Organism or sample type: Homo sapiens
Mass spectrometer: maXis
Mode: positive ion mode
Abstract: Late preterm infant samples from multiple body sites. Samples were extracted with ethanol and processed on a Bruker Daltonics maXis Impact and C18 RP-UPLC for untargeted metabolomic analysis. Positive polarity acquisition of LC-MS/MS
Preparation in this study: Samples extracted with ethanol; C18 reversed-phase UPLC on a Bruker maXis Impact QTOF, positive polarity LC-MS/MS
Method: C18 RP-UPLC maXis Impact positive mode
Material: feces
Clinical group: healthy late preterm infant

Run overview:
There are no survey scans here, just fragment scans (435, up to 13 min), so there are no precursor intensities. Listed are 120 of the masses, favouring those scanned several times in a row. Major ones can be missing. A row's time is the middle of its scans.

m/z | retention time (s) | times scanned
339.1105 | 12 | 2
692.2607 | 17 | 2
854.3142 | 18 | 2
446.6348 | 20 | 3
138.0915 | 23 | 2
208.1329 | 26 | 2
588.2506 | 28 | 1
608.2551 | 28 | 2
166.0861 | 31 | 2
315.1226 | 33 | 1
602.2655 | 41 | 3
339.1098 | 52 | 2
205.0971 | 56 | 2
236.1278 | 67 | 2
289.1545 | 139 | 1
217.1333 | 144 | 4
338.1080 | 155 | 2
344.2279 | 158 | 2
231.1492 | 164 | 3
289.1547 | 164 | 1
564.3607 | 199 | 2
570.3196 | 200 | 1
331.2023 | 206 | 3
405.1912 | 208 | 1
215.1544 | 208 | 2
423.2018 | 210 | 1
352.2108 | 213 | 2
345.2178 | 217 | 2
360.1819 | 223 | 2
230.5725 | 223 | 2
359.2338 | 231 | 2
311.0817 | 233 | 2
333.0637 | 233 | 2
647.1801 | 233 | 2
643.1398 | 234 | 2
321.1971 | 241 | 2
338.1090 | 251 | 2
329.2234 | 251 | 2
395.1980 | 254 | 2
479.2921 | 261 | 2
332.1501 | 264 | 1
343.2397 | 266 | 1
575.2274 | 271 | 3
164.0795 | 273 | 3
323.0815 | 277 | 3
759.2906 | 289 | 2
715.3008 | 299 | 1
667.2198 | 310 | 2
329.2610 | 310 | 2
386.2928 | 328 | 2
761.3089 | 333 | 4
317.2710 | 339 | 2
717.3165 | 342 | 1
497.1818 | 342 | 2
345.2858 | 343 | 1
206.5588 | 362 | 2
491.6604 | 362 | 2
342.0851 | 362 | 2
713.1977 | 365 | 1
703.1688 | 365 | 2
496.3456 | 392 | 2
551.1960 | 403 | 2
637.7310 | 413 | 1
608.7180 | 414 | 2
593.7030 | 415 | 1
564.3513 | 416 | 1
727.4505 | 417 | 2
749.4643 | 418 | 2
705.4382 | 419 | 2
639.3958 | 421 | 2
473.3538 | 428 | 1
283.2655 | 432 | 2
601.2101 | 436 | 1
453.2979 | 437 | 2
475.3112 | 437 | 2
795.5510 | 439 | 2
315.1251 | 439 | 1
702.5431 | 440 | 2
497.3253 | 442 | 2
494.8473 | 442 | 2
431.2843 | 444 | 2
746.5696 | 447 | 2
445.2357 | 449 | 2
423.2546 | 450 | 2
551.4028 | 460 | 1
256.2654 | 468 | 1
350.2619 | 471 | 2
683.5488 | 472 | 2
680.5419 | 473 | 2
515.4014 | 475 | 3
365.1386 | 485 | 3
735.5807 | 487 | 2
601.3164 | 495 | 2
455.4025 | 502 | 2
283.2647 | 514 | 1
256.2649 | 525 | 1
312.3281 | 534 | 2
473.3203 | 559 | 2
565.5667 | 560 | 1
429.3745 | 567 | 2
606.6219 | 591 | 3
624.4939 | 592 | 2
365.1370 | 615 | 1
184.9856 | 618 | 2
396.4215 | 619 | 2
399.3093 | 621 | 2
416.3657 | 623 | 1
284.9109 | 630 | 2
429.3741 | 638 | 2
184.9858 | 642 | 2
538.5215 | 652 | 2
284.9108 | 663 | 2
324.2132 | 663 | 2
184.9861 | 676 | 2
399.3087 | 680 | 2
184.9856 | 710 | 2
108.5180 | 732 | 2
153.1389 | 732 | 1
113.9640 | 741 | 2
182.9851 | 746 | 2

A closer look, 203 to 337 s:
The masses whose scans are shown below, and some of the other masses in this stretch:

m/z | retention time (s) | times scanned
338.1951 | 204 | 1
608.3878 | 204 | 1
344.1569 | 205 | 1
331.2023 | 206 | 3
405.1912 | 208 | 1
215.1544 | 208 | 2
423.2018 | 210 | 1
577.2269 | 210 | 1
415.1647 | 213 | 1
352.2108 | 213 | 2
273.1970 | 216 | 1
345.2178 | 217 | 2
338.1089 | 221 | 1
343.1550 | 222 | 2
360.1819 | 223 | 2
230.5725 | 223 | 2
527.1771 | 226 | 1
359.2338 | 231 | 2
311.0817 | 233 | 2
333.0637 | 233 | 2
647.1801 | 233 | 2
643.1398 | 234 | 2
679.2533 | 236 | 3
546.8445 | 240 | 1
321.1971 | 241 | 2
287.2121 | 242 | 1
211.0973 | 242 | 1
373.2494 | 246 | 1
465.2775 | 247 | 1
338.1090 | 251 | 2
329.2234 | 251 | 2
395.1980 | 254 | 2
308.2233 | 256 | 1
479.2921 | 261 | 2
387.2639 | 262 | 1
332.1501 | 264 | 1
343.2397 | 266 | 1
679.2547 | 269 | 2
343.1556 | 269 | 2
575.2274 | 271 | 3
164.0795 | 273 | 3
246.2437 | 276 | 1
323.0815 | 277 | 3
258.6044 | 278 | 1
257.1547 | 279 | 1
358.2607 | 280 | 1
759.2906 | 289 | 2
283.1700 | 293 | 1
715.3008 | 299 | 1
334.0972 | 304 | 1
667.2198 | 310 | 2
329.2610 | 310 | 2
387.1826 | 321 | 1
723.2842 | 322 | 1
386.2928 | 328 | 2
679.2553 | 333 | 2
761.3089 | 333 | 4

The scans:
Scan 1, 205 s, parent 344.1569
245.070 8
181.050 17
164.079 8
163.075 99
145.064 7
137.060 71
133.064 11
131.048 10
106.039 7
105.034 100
Ion formula probably C20H23O5+. The selected precursor is its M+1 isotope peak.

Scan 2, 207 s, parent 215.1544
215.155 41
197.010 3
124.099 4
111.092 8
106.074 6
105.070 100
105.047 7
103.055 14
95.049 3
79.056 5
C14H19N2+; most likely C14H18N2 as [M+H]+. No structure assigned.
Peaks:
  m/z 79.056 C6H7+ (C8H12N2 lost)
  m/z 103.055 C8H7+ (C6H12N2 lost)
  m/z 105.047 C6H5N2+ (C8H14 lost)
  m/z 105.070 C8H9+ (C6H10N2 lost)
  m/z 111.092 C6H11N2+ (C8H8 lost)
  m/z 215.155 C14H19N2+ (precursor)

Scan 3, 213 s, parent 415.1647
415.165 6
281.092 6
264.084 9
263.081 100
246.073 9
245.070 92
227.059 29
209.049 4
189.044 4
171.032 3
Formula candidates: C17H27N4O6S+, score 0.10. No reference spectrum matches.

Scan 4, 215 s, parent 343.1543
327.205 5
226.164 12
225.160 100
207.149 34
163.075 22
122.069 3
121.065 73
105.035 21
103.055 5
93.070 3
Ion formula C20H23O5+; adduct and structure open. A better scan would help confirm this. Much of the strong signal is not assigned to this ion.

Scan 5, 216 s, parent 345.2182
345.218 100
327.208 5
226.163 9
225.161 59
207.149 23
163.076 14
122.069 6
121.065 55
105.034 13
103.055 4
C20H29N2O3+; most likely C20H28N2O3 as [M+H]+. No structure assigned.
Peaks:
  m/z 103.055 C8H7+
  m/z 105.034 C7H5O+
  m/z 121.065 C8H9O+
  m/z 163.076 C10H11O2+ (C10H18N2O lost)
  m/z 207.149 C12H19N2O+ (C8H10O2 lost)
  m/z 225.161 C12H21N2O2+ (C8H8O lost)
  m/z 327.208 C20H27N2O2+ (H2O lost)
  m/z 345.218 C20H29N2O3+ (precursor)

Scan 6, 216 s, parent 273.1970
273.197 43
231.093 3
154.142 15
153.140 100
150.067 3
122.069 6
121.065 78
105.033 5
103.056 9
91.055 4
Ion formula C17H25N2O+; adduct and structure open.
Peaks:
  m/z 91.055 C7H7+ (C10H18N2O lost)
  m/z 103.056 C8H7+ (C9H18N2O lost)
  m/z 105.033 C7H5O+ (C10H20N2 lost)
  m/z 121.065 C8H9O+ (C9H16N2 lost)
  m/z 153.140 C9H17N2+ (C8H8O lost)
  m/z 273.197 C17H25N2O+ (precursor)

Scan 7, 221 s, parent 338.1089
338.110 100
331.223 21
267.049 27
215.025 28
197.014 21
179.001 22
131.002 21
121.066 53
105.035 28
Ion formula probably C18H18NaO5+. The selected precursor is its M+1 isotope peak.

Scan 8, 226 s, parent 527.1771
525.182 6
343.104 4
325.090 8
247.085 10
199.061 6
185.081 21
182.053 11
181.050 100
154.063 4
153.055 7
Tentatively COc1cc(C(=O)OCC2OC(Oc3cc(OC)c(OC)c(OC)c3)C(O)C(O)C2O)cc(OC)c1O or a related isomer (C24H30O13, [M+H]+). Likely class: Tannins.
Structure candidates for C24H30O13 [M+H]+, most likely first:
  COc1cc(C(=O)OCC2OC(Oc3cc(OC)c(OC)c(OC)c3)C(O)C(O)C2O)cc(OC)c1O (12%)
  COc1cc(OC)c(OC2OC(COC(=O)c3cc(OC)c(O)c(OC)c3)C(O)C(O)C2O)c(OC)c1 (in silico) (4%)
  something else (84%)
Peaks:
  m/z 153.055 C8H9O3+
  m/z 181.050 C9H9O4+
  m/z 185.081 C9H13O4+
  m/z 199.061 C9H11O5+
  m/z 325.090 C15H17O8+

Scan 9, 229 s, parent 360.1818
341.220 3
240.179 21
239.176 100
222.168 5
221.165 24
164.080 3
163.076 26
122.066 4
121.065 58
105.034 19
Ion formula probably C20H26NO5+. Another ion of the same compound would help confirm this.

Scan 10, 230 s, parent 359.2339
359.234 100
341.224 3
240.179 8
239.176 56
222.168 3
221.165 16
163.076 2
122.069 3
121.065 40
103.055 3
C21H31N2O3+; most likely C21H30N2O3 as [M+H]+. No structure assigned.
Peaks:
  m/z 103.055 C8H7+
  m/z 121.065 C8H9O+
  m/z 221.165 C13H21N2O+ (C8H10O2 lost)
  m/z 239.176 C13H23N2O2+ (C8H8O lost)
  m/z 341.224 C21H29N2O2+ (H2O lost)
  m/z 359.234 C21H31N2O3+ (precursor)

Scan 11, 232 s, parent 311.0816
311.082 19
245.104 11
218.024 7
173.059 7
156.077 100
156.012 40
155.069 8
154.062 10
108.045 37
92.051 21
[M+H]+ of C12H14N4O4S, probably Sulfadimethoxine, COc1cc(NS(=O)(=O)c2ccc(N)cc2)nc(OC)n1. Likely class: Benzene and substituted derivatives.
Structure candidates for C12H14N4O4S [M+H]+, most likely first:
  Sulfadimethoxine, COc1cc(NS(=O)(=O)c2ccc(N)cc2)nc(OC)n1 (79%)
  sulphamoprine, COc1cc(OC)nc(NS(=O)(=O)c2ccc(N)cc2)n1 (9%)
  Sulfadoxine, COc1ncnc(NS(=O)(=O)c2ccc(N)cc2)c1OC (5%)
  something else (7%)
Peaks:
  m/z 92.051 C6H6N+
  m/z 108.045 C6H6NO+
  m/z 154.062 C6H8N3O2+ (C6H7NO2S lost)
  m/z 156.012 C6H6NO2S+ (C6H9N3O2 lost)
  m/z 156.077 C6H10N3O2+ (C6H5NO2S lost)
  m/z 218.024 C6H8N3O4S+ (C6H7N lost)
  m/z 245.104 C12H13N4O2+ (H2O2S lost)
  m/z 311.082 C12H15N4O4S+ (precursor)

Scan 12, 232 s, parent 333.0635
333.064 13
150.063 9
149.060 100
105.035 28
Appears at about the same time as scan 11, and the two masses fit one molecule, C12H14N4O4S, as [M+H]+ there and [M+Na]+ here. [M+Na]+ of C12H14N4O4S, probably Sulfadimethoxine, COc1cc(NS(=O)(=O)c2ccc(N)cc2)nc(OC)n1. Likely class: Benzene and substituted derivatives. Another ion of the same compound would help confirm this.
Peaks:
  m/z 105.035 C7H5O+
  m/z 149.060 C9H9O2+ (C3H5N4NaO2S lost)
  m/z 333.064 C12H14N4NaO4S+ (precursor)

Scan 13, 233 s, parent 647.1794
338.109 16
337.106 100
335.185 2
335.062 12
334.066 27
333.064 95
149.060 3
Formula candidates: C27H35O18+, score 0.37; C34H31O13+, score 0.09. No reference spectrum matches.

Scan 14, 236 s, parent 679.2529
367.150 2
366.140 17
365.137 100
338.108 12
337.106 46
Formula candidates: C40H39O10+, score 0.13. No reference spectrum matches.

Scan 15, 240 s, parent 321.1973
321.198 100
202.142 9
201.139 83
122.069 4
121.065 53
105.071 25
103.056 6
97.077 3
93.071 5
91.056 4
Ion formula C21H25N2O+; adduct and structure open.
Peaks:
  m/z 91.056 C7H7+
  m/z 93.071 C7H9+
  m/z 103.056 C8H7+
  m/z 105.071 C8H9+
  m/z 121.065 C8H9O+
  m/z 201.139 C13H17N2+ (C8H8O lost)
  m/z 321.198 C21H25N2O+ (precursor)

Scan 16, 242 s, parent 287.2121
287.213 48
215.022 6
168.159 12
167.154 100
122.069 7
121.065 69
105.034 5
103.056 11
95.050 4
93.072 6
Ion formula probably C18H27N2O+.
Peaks:
  m/z 93.072 C7H9+ (C11H18N2O lost)
  m/z 95.050 C6H7O+ (C12H20N2 lost)
  m/z 103.056 C8H7+ (C10H20N2O lost)
  m/z 105.034 C7H5O+ (C11H22N2 lost)
  m/z 121.065 C8H9O+ (C10H18N2 lost)
  m/z 167.154 C10H19N2+ (C8H8O lost)
  m/z 287.213 C18H27N2O+ (precursor)

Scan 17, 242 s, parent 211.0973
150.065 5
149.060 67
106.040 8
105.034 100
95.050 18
[M+H]+ of C11H14O4, probably 2-(2-Hydroxyethoxy)ethyl benzoate, O=C(OCCOCCO)c1ccccc1. Likely class: Benzene and substituted derivatives.
Structure candidates for C11H14O4 [M+H]+, most likely first:
  2-(2-Hydroxyethoxy)ethyl benzoate, O=C(OCCOCCO)c1ccccc1 (76%)
  something else (24%)
Peaks:
  m/z 95.050 C6H7O+ (C5H8O3 lost)
  m/z 105.034 C7H5O+ benzoyl
  m/z 149.060 C9H9O2+ (C2H6O2 lost)

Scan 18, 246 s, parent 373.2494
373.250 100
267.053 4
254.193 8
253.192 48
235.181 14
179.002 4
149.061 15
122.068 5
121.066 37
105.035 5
Formula candidates: C22H33N2O3+, score 0.58. The first would be C22H32N2O3 as [M+H]+. Assuming C22H33N2O3+: fragments: 253.192 C14H25N2O2+, 235.181 C14H23N2O+, 149.061 C9H9O2+, 121.066 C8H9O+, 105.035 C7H5O+. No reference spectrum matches.

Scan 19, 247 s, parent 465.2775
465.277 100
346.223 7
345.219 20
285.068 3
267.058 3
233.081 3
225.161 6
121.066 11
Formula candidates: C25H41N2O4S+, score 0.09. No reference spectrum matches.

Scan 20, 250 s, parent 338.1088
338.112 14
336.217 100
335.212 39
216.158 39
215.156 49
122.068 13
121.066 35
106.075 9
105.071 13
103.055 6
Ion formula probably C18H18NaO5+. The selected precursor is its M+1 isotope peak.

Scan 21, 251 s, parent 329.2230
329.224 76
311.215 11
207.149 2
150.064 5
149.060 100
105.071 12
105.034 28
Formula only (level 4): C20H28N2O2, [M+H]+.
Peaks:
  m/z 105.034 C7H5O+
  m/z 105.071 C8H9+
  m/z 149.060 C9H9O2+ (C11H20N2 lost)
  m/z 311.215 C20H27N2O+ (H2O lost)
  m/z 329.224 C20H29N2O2+ (precursor)

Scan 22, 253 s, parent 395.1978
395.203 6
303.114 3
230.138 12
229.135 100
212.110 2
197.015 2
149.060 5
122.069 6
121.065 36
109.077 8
Ion formula probably C23H27N2O4+.
Peaks:
  m/z 109.077 C6H9N2+
  m/z 121.065 C8H9O+
  m/z 149.060 C9H9O2+
  m/z 229.135 C14H17N2O+ (C9H10O3 lost)

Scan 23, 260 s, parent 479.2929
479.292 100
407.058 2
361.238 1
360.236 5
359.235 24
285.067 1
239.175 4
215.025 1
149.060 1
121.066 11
Formula candidates: C26H43N2O4S+, score 0.15. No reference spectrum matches.

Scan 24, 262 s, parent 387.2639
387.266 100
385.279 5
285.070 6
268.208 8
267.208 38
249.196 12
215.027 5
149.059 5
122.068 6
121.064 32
Ion formula probably C19H36N3O5+. The selected precursor is its M+1 isotope peak.

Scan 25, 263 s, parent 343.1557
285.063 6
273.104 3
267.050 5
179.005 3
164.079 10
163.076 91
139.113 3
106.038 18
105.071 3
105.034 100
Tentatively Di(propylene glycol) dibenzoate, CC(COCC(C)OC(=O)c1ccccc1)OC(=O)c1ccccc1 (C20H22O5, [M+H]+). Likely class: Benzene and substituted derivatives.
Structure candidates for C20H22O5 [M+H]+, most likely first:
  Di(propylene glycol) dibenzoate, CC(COCC(C)OC(=O)c1ccccc1)OC(=O)c1ccccc1 (60%)
  2-(2-benzoyloxypropoxy)propyl benzoate, CC(COC(=O)c1ccccc1)OCC(C)OC(=O)c1ccccc1 (11%)
  3-(3-benzoyloxypropoxy)propyl benzoate, O=C(OCCCOCCCOC(=O)c1ccccc1)c1ccccc1 (10%)
  2-(1-benzoyloxypropan-2-yloxy)propyl benzoate, CC(COC(=O)c1ccccc1)OC(C)COC(=O)c1ccccc1 (9%)
  something else (10%)
Peaks:
  m/z 105.034 C7H5O+
  m/z 163.076 C10H11O2+ (C10H12O3 lost)

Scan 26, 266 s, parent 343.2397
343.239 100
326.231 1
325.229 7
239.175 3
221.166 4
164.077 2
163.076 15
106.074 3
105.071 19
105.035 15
Losses from the precursor: H2O to 325.229. Formula candidates: C21H31N2O2+, score 0.54; C18H35N2O2S+, score 0.10. The first would be C21H30N2O2 as [M+H]+. Assuming C21H31N2O2+: fragment formulas: 325.229 C21H29N2O+, 239.175 C13H23N2O2+, 221.166 C13H21N2O+, 163.076 C10H11O2+, 105.071 C8H9+, 105.035 C7H5O+. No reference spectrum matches.

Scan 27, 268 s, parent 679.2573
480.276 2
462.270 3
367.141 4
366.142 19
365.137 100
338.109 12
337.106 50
Formula candidates: C28H43N2O17+, score 0.09. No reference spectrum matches.

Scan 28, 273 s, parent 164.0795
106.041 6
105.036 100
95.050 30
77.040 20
Ion formula C10H11O2+; adduct and structure open. The selected precursor is its M+1 isotope peak.

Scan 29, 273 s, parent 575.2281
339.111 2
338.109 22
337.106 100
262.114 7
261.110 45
Ion formula probably C31H36NaO9+.

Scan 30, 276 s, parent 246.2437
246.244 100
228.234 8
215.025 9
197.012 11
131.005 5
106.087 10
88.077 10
Ion formula C14H32NO2+; adduct and structure open.
Structure candidates, most likely first:
  2-[decyl(2-hydroxyethyl)amino]ethanol, CCCCCCCCCCN(CCO)CCO as [M+H]+ (9%)
  Myristic acid, CCCCCCCCCCCCCC(=O)O as [M+NH4]+ (6%)
  something else (85%)
Peaks:
  m/z 88.077 C4H10NO+ (C10H22O lost)
  m/z 106.087 C4H12NO2+ (C10H20 lost)
  m/z 228.234 C14H30NO+ (H2O lost)
  m/z 246.244 C14H32NO2+ (precursor)

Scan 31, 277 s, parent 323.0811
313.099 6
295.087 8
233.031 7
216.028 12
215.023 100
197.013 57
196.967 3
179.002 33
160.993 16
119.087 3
Likely metal adduct ion.

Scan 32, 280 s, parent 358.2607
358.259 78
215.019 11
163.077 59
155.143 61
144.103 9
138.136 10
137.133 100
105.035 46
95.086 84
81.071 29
Ion formula C19H36NO5+; adduct and structure open.
Peaks:
  m/z 81.071 C6H9+
  m/z 95.086 C7H11+
  m/z 105.035 C7H5O+
  m/z 137.133 C10H17+
  m/z 144.103 C7H14NO2+
  m/z 155.143 C10H19O+
  m/z 163.077 C10H11O2+
  m/z 358.259 C19H36NO5+ (precursor)

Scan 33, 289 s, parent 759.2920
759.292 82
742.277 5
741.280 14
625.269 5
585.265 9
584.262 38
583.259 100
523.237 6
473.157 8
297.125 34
C39H43N4O12+; most likely C39H42N4O12 as [M+H]+. No structure assigned. Likely class: Tetrapyrroles and derivatives. A better scan would help confirm this.
Peaks:
  m/z 297.125 C17H17N2O3+
  m/z 583.259 C33H35N4O6+ (C6H8O6 lost)
  m/z 741.280 C39H41N4O11+ (H2O lost)
  m/z 759.292 C39H43N4O12+ (precursor)

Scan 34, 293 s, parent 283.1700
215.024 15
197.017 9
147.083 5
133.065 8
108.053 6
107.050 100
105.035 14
Ion formula C19H23O2+; adduct and structure open. A better scan would help confirm this.
Peaks:
  m/z 105.035 C7H5O+ (C12H18O lost)
  m/z 107.050 C7H7O+ (C12H16O lost)
  m/z 133.065 C9H9O+ (C10H14O lost)

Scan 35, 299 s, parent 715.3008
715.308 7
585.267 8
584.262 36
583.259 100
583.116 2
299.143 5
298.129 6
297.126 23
C38H43N4O10+; most likely C38H42N4O10 as [M+H]+. No structure assigned.
Peaks:
  m/z 583.259 C33H35N4O6+ (C5H8O4 lost)
  m/z 715.308 C38H43N4O10+ (precursor)

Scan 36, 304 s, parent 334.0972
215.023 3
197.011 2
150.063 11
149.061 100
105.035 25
No formula scored well. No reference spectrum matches.

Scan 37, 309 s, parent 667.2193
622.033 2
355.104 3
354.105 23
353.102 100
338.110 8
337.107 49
Formula candidates: C31H39O16+, score 0.15. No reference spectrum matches.

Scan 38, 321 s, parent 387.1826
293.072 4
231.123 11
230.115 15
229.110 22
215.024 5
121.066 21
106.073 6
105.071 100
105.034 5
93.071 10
C22H27O6+; most likely C22H26O6 as [M+H]+. No structure assigned.
Structure candidates for C22H26O6 [M+H]+, most likely first:
  Cc1ccc(C2OC3COC(c4ccc(C)cc4)OC3C(C(O)CO)O2)cc1 (51%)
  Cc1ccc(C2OCC(C3OC(c4ccc(C)cc4)OC3C(O)CO)O2)cc1 (5%)
  Cc1ccc(C2OCC(C(O)C(O)C3COC(c4ccc(C)cc4)O3)O2)cc1 (4%)
  something else (40%)
Peaks:
  m/z 93.071 C7H9+
  m/z 105.034 C7H5O+
  m/z 105.071 C8H9+
  m/z 121.066 C8H9O+
  m/z 229.110 C11H17O5+ (C11H10O lost)
  m/z 231.123 C11H19O5+ (C11H8O lost)

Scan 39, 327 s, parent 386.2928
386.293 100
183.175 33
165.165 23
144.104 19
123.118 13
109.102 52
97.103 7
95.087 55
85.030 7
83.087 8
C21H40NO5+; most likely C21H39NO5 as [M+H]+. No structure assigned.
Peaks:
  m/z 83.087 C6H11+
  m/z 85.030 C4H5O2+
  m/z 95.087 C7H11+
  m/z 97.103 C7H13+
  m/z 109.102 C8H13+
  m/z 123.118 C9H15+
  m/z 144.104 C7H14NO2+
  m/z 165.165 C12H21+
  m/z 183.175 C12H23O+
  m/z 386.293 C21H40NO5+ (precursor)

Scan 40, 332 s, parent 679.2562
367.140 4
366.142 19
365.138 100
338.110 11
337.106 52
Formula candidates: C40H39O10+, score 0.14. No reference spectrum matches.

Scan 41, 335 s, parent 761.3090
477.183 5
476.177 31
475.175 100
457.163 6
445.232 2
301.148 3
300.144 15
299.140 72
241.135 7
Ion formula probably C39H45N4O12+.
Peaks:
  m/z 241.135 C15H17N2O+
  m/z 299.140 C17H19N2O3+

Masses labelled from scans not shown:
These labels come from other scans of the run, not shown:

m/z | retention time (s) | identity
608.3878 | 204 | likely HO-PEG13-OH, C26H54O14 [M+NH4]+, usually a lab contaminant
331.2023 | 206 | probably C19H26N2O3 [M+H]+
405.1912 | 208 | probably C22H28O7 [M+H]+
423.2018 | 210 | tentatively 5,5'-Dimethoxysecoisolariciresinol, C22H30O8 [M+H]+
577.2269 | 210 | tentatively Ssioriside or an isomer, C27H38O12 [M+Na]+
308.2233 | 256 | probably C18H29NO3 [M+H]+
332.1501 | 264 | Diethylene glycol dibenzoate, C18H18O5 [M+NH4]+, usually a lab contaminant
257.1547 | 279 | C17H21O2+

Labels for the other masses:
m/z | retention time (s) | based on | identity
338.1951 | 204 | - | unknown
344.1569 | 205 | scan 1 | perhaps an isotope peak of C20H23O5+
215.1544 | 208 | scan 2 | probably C14H18N2 [M+H]+
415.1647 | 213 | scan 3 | unknown
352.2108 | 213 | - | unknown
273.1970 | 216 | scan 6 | C17H25N2O+
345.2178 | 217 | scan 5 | probably C20H28N2O3 [M+H]+
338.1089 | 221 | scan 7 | perhaps an isotope peak of C18H18NaO5+
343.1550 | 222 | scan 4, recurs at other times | probably C20H23O5+ (the spectrum may be mixed) (perhaps background, or a peak's tail)
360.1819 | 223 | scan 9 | tentatively C20H26NO5+
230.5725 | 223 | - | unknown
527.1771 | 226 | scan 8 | tentatively COc1cc(C(=O)OCC2OC(Oc3cc(OC)c(OC)c(OC)c3)C(O)C(O)C2O)cc(OC)c1O or an isomer, C24H30O13 [M+H]+
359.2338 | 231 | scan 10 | probably C21H30N2O3 [M+H]+
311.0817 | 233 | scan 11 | likely Sulfadimethoxine, C12H14N4O4S [M+H]+, often an added standard
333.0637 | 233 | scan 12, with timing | probably [M+Na]+ of the molecule that gives 311.0817 (likely Sulfadimethoxine), often an added standard
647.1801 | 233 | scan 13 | unknown
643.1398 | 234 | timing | probably [2M+Na]+ of the molecule that gives 311.0817 (likely Sulfadimethoxine), often an added standard
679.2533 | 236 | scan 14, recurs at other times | unknown (perhaps background, or a peak's tail)
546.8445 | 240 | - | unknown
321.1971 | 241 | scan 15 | C21H25N2O+
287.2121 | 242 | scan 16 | tentatively C18H27N2O+
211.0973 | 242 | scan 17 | likely 2-(2-Hydroxyethoxy)ethyl benzoate, C11H14O4 [M+H]+, usually a lab contaminant
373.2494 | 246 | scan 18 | unknown
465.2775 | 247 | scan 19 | unknown
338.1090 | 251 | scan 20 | perhaps an isotope peak of C18H18NaO5+
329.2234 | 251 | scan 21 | probably C20H28N2O2 [M+H]+
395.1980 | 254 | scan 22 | tentatively C23H27N2O4+
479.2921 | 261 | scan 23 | unknown
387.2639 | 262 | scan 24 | perhaps an isotope peak of C19H36N3O5+
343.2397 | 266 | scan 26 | unknown
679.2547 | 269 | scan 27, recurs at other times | unknown (perhaps background, or a peak's tail)
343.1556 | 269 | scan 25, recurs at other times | tentatively Di(propylene glycol) dibenzoate, C20H22O5 [M+H]+, usually a lab contaminant (perhaps background, or a peak's tail)
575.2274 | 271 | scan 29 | tentatively C31H36NaO9+
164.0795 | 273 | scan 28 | perhaps an isotope peak of C10H11O2+
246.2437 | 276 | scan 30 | C14H32NO2+
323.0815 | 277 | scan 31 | probably a metal adduct ion
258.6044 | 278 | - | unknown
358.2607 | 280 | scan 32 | C19H36NO5+
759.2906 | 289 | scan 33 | probably C39H42N4O12 [M+H]+
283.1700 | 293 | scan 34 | probably C19H23O2+
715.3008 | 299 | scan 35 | probably C38H42N4O10 [M+H]+
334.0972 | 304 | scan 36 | unknown
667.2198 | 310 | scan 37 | unknown
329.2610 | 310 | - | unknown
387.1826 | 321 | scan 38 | probably C22H26O6 [M+H]+
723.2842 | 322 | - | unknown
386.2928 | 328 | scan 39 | probably C21H39NO5 [M+H]+
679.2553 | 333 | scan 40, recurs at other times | unknown (perhaps background, or a peak's tail)
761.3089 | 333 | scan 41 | tentatively C39H45N4O12+

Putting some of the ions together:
- At 233 s, 3 masses probably come from one molecule, likely Sulfadimethoxine (C12H14N4O4S), often an added standard: 311.0817 [M+H]+, 333.0637 [M+Na]+ and 643.1398 [2M+Na]+.